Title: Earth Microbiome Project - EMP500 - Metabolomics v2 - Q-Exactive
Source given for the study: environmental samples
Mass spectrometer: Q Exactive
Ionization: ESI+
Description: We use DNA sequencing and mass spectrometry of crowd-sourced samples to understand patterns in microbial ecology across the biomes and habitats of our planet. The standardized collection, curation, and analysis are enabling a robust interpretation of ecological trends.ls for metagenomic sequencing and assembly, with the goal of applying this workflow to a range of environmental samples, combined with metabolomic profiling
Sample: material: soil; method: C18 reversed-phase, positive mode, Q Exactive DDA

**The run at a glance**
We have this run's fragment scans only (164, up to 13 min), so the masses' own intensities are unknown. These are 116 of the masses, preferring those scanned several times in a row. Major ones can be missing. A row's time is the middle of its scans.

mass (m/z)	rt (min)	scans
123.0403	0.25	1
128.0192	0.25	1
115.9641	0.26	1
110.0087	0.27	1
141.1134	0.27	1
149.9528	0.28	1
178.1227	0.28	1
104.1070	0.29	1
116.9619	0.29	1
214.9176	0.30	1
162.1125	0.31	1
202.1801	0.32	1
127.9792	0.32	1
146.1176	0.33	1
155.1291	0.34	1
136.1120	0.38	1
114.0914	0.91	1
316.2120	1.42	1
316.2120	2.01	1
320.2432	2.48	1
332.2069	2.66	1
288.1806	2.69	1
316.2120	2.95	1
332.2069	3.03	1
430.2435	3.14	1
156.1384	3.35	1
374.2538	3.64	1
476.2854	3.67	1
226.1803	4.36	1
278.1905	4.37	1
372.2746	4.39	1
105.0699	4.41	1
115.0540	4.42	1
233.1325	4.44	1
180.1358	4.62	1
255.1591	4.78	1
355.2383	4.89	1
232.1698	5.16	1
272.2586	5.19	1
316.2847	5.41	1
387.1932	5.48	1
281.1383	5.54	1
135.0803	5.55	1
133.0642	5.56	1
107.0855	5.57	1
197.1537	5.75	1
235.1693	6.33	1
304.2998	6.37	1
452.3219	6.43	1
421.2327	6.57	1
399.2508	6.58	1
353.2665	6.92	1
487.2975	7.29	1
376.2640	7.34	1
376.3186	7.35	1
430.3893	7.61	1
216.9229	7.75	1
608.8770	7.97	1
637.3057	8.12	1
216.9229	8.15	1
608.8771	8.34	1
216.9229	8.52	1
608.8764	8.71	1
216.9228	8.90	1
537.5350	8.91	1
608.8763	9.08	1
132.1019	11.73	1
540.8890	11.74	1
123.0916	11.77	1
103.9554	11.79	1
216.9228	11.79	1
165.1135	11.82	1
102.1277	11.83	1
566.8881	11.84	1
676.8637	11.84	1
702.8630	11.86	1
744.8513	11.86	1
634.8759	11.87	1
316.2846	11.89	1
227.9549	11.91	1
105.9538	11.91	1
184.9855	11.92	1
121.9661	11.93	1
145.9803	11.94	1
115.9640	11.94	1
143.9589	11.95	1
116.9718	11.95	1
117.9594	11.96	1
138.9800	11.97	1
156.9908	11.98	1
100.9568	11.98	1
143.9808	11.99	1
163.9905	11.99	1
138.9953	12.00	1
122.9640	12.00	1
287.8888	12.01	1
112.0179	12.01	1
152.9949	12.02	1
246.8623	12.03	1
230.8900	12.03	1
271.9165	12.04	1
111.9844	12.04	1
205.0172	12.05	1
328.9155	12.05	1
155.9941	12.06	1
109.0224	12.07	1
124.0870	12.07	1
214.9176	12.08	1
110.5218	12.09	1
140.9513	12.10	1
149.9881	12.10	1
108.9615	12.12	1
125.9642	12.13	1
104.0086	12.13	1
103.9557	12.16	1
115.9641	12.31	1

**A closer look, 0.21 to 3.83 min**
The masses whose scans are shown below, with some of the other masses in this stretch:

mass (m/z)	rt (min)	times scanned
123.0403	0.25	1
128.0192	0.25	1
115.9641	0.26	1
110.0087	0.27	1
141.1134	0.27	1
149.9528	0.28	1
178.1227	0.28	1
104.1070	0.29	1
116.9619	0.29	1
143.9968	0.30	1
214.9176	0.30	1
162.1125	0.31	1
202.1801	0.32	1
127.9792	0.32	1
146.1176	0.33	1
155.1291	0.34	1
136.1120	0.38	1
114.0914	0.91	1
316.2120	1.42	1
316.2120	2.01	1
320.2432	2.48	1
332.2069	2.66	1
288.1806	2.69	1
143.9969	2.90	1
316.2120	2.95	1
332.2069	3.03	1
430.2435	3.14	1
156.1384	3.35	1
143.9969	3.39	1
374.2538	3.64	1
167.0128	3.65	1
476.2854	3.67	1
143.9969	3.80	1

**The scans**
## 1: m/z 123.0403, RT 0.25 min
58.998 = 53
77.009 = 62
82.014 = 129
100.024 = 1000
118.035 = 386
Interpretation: Reads as magnesium adduct ion (MgC4H7N2O+). Estimated probability 0.89.

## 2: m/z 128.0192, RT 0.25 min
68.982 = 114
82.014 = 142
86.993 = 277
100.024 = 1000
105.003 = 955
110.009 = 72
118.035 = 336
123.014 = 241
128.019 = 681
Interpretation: Reads as magnesium adduct ion (MgC3H6NO3+). Estimated probability 0.73.

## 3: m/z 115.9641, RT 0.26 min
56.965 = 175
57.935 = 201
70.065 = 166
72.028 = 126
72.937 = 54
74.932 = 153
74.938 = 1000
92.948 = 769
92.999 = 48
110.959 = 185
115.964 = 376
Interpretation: Reads as inorganic or metal-containing ion. Estimated probability 0.80.

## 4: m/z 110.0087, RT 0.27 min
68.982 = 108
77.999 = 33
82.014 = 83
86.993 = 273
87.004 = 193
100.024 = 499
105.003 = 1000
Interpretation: Reads as magnesium adduct ion (MgC3H4NO2+). Estimated probability 0.96.

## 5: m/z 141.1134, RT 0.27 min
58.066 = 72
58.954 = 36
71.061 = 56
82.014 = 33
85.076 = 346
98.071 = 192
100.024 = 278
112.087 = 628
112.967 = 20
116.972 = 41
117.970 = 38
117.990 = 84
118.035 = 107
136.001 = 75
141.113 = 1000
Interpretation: [M+H]+ of C6H12N4; best candidate, uncertain: Methenamine, C1N2CN3CN1CN(C2)C3. Estimated probability 0.59. Class: Diazinanes.
Peak formulas, by exact mass: 141.113 C6H13N4+ precursor | 112.087 C5H10N3+ (loss of CH3N) | 98.071 C4H8N3+ (loss of C2H5N) | 85.076 C4H9N2+ (loss of C2H4N2) | 71.061 C3H7N2+ (loss of C3H6N2) | 58.066 C3H8N+ (loss of C3H5N3)
Chance of each structure for C6H12N4 [M+H]+: Methenamine, C1N2CN3CN1CN(C2)C3 0.59 | 1,3,5,7-tetrazatricyclo[5.1.1.13,5]decane, C1N2CN1CN1CN(C1)C2 0.19 | other 0.22

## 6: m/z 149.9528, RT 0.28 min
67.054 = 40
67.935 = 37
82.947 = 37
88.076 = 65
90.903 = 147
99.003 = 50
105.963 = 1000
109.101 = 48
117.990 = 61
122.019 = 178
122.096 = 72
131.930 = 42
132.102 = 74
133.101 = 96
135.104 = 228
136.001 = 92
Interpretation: Reads as inorganic or metal-containing ion. A better scan would help confirm this. Estimated probability 0.78.

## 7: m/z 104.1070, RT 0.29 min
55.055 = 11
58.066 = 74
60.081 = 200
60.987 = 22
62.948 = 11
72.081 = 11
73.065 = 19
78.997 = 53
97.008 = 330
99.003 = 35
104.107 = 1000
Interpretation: The ion is C5H14NO+.

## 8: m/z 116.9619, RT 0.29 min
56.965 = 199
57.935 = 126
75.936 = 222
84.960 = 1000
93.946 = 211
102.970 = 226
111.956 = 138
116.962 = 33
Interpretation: Reads as inorganic or metal-containing ion. Estimated probability 0.80.

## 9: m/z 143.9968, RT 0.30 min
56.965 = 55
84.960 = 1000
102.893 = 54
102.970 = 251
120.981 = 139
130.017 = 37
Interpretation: Reads as calcium adduct ion (CaC4H5N2Na+). Estimated probability 0.80.

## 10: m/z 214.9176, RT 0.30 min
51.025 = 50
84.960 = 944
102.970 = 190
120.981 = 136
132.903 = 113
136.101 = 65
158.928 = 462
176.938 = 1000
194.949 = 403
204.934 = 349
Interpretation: Reads as inorganic or metal-containing ion. Estimated probability 0.80.

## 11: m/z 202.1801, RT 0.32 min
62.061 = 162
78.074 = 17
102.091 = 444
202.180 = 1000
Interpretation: Likely formula C11H23NO2 ([M+H]+, ion C11H24NO2+). Estimated probability 0.89.
Peak formulas, by exact mass: 202.180 C11H24NO2+ precursor | 102.091 C5H12NO+ (loss of C6H12O) | 62.061 C2H8NO+ (loss of C9H16O)
Chance of each structure for C11H23NO2 [M+H]+: 4-Hydroxy-1-(2-hydroxyethyl)-2,2,6,6-tetramethylpiperidine, CC1(C)CC(O)CC(C)(C)N1CCO 0.47 | other 0.53

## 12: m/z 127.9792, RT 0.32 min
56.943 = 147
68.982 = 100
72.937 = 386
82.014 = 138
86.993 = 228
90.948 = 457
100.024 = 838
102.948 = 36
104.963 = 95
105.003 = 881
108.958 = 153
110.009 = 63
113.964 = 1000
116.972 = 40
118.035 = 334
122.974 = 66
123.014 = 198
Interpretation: Reads as inorganic or metal-containing ion. Estimated probability 0.80.

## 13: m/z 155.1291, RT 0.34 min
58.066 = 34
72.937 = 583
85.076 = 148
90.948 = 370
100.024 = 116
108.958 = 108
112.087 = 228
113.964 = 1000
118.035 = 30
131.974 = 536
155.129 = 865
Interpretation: The ion is C7H15N4+. Another ion of the same compound would help confirm this. Much of the strong signal is not assigned to this ion.

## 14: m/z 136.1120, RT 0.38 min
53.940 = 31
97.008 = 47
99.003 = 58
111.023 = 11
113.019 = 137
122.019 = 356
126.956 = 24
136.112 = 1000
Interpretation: Tentative composition C9H14N+.

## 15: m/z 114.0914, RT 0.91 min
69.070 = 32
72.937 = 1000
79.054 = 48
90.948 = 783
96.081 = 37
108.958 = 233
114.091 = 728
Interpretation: Tentative composition C6H12NO+. Much of the strong signal is not assigned to this ion.

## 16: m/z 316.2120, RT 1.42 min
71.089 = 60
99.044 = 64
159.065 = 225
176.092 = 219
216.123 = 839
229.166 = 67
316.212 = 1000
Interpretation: [M+H]+ of C16H29NO5; best candidate, uncertain: COC(=O)CCC(=O)OCCN1C(C)(C)CC(O)CC1(C)C. Estimated probability 0.63.
Peak formulas, by exact mass: 316.212 C16H30NO5+ precursor | 216.123 C10H18NO4+ (loss of C6H12O) | 176.092 C7H14NO4+ (loss of C9H16O) | 159.065 C7H11O4+ (loss of C9H19NO) | 99.044 C5H7O2+
Chance of each structure for C16H29NO5 [M+H]+: COC(=O)CCC(=O)OCCN1C(C)(C)CC(O)CC1(C)C 0.63 | C=C(CC(=O)OC)OOCCN1C(C)(C)CC(O)CC1(C)C 0.06 | COC(=O)CCC(=O)OCCN1C(C)(C)CCC(O)C1(C)C 0.03 | other 0.28

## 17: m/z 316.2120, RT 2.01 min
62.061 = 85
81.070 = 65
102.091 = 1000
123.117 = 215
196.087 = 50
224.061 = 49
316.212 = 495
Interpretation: Likely formula C16H29NO5 ([M+H]+, ion C16H30NO5+). Estimated probability 0.88. Class: Fatty Acyls.
Peak formulas, by exact mass: 316.212 C16H30NO5+ precursor | 123.117 C9H15+ (loss of C7H15NO5) | 102.091 C5H12NO+ | 81.070 C6H9+ | 62.061 C2H8NO+
Chance of each structure for C16H29NO5 [M+H]+: COC(=O)CCC(=O)OCCN1C(C)(C)CC(O)CC1(C)C 0.11 | CC1(C)CC(OC(=O)CCCC(=O)O)CC(C)(C)N1CCO (in silico) 0.03 | COC(=O)CCC(=O)OC1CC(C)(C)N(CCO)C(C)(C)C1 (in silico) 0.03 | other 0.83

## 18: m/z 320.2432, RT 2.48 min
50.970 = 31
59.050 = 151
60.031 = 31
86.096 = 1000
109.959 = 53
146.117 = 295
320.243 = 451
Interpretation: Tentative formulas, best first: C16H34NO5+ 0.77.

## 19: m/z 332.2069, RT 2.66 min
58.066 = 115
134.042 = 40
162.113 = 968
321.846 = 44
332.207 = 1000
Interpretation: Tentative composition C16H30NO6+. Another ion of the same compound would help confirm this. Estimated probability 0.52.
Peak formulas, by exact mass: 332.207 C16H30NO6+ precursor | 162.113 C7H16NO3+ (loss of C9H14O3) | 58.066 C3H8N+

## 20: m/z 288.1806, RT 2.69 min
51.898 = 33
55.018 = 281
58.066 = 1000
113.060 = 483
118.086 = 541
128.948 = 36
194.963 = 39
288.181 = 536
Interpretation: Tentative composition C14H26NO5+. Estimated probability 0.68.
Peak formulas, by exact mass: 288.181 C14H26NO5+ precursor | 118.086 C5H12NO2+ (loss of C9H14O3) | 113.060 C6H9O2+ (loss of C8H17NO3) | 58.066 C3H8N+ | 55.018 C3H3O+

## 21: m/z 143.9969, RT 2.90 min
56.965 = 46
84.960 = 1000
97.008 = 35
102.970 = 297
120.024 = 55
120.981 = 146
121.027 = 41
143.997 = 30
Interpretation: Reads as calcium adduct ion (CaC4H5N2Na+). Estimated probability 0.80.

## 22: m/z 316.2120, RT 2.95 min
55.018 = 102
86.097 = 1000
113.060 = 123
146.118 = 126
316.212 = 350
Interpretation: Likely formula C16H29NO5 ([M+H]+, ion C16H30NO5+). Estimated probability 0.80. Class: Carboxylic acids and derivatives. A better scan would help confirm this.
Peak formulas, by exact mass: 316.212 C16H30NO5+ precursor | 146.118 C7H16NO2+ (loss of C9H14O3) | 113.060 C6H9O2+ | 86.097 C5H12N+ | 55.018 C3H3O+

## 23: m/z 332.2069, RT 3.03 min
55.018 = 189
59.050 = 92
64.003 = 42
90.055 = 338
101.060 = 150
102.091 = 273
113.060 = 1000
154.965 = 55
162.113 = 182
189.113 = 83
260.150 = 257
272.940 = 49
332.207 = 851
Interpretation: Tentative formulas, best first: C16H30NO6+ 0.89. Assuming C16H30NO6+: fragment formulas: 260.150 C12H22NO5+, 189.113 C9H17O4+, 162.113 C7H16NO3+, 113.060 C6H9O2+, 102.091 C5H12NO+, 101.060 C5H9O2+, 90.055 C3H8NO2+, 59.050 C3H7O+, 55.018 C3H3O+.

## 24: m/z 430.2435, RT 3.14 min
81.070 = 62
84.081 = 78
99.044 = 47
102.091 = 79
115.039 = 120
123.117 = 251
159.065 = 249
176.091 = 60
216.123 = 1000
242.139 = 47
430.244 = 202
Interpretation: [M+H]+ of C21H35NO8, probably COC(=O)CCC(=O)OCCN1C(C)(C)CC(OC(=O)CCC(=O)OC)CC1(C)C. Estimated probability 0.78. Class: Carboxylic acids and derivatives.
Peak formulas, by exact mass: 430.244 C21H36NO8+ precursor | 242.139 C12H20NO4+ (loss of C9H16O4) | 216.123 C10H18NO4+ | 176.091 C7H14NO4+ | 159.065 C7H11O4+ (piece *CCOC(=O)CCC(=O)OC) | 123.117 C9H15+ | 115.039 C5H7O3+ (piece *C(=O)CCC(=O)OC) | 102.091 C5H12NO+ | 99.044 C5H7O2+ | 84.081 C5H10N+ tetrahydropyridinium (piperidine type) | 81.070 C6H9+
Chance of each structure for C21H35NO8 [M+H]+: COC(=O)CCC(=O)OCCN1C(C)(C)CC(OC(=O)CCC(=O)OC)CC1(C)C 0.78 | other 0.22

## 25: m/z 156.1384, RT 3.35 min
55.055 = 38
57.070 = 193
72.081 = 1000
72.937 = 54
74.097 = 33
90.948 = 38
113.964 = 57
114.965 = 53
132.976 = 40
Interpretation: Likely formula C9H17NO ([M+H]+, ion C9H18NO+). Estimated probability 0.72.
Peak formulas, by exact mass: 72.081 C4H10N+ (loss of C5H8O) | 57.070 C4H9+ (loss of C5H9NO)

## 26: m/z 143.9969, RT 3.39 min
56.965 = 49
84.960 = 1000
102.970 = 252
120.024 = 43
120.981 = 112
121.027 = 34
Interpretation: Reads as calcium adduct ion (CaC4H5N2Na+). Estimated probability 0.80.

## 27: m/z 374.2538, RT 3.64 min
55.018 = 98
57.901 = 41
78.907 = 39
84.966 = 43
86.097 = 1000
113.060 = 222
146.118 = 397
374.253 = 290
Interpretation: Likely formula C19H35NO6 ([M+H]+, ion C19H36NO6+). A better scan would help confirm this. Estimated probability 0.87.
Peak formulas, by exact mass: 374.253 C19H36NO6+ precursor | 146.118 C7H16NO2+ | 113.060 C6H9O2+ | 86.097 C5H12N+ | 55.018 C3H3O+

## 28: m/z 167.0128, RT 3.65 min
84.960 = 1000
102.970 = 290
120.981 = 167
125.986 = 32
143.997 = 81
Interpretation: Reads as inorganic or metal-containing ion. Estimated probability 0.80.

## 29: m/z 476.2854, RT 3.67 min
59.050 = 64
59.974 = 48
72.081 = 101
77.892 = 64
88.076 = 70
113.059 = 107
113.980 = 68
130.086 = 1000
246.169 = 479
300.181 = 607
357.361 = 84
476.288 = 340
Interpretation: Unassigned.

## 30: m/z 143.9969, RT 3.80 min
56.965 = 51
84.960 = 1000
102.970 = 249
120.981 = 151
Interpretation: Reads as inorganic or metal-containing ion. Estimated probability 0.80.

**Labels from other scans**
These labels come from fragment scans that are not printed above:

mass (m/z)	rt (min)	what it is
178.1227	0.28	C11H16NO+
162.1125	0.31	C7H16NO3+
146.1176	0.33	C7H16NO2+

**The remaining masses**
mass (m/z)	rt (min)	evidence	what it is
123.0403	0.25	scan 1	probably a magnesium adduct ion
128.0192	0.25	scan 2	probably a magnesium adduct ion
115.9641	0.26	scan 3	probably an inorganic or metal-containing ion
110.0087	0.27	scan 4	probably a magnesium adduct ion
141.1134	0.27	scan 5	tentatively Methenamine, C6H12N4 [M+H]+, usually a lab contaminant
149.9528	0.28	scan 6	probably an inorganic or metal-containing ion
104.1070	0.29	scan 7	probably C5H14NO+
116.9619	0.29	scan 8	probably an inorganic or metal-containing ion
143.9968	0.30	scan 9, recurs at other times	probably a calcium adduct ion (perhaps background, or a peak's tail)
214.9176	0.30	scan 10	probably an inorganic or metal-containing ion
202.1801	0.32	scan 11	probably C11H23NO2 [M+H]+
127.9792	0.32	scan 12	probably an inorganic or metal-containing ion
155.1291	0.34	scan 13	probably C7H15N4+ (the spectrum may be mixed)
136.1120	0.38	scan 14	tentatively C9H14N+
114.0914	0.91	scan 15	tentatively C6H12NO+ (the spectrum may be mixed)
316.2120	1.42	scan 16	tentatively COC(=O)CCC(=O)OCCN1C(C)(C)CC(O)CC1(C)C, C16H29NO5 [M+H]+, usually a lab contaminant
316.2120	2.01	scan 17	probably C16H29NO5 [M+H]+
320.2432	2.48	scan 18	unlabelled
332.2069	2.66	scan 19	tentatively C16H30NO6+
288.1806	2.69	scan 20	tentatively C14H26NO5+
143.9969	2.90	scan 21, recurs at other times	probably a calcium adduct ion (perhaps background, or a peak's tail)
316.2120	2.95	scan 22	probably C16H29NO5 [M+H]+
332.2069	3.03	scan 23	unlabelled
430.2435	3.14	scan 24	likely COC(=O)CCC(=O)OCCN1C(C)(C)CC(OC(=O)CCC(=O)OC)CC1(C)C, C21H35NO8 [M+H]+, usually a lab contaminant
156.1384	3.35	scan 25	probably C9H17NO [M+H]+
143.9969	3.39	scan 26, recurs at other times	probably a calcium adduct ion (perhaps background, or a peak's tail)
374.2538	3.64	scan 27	probably C19H35NO6 [M+H]+
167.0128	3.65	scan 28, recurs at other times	probably an inorganic or metal-containing ion (perhaps background, or a peak's tail)
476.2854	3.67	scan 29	unlabelled
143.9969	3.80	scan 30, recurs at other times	probably an inorganic or metal-containing ion (perhaps background, or a peak's tail)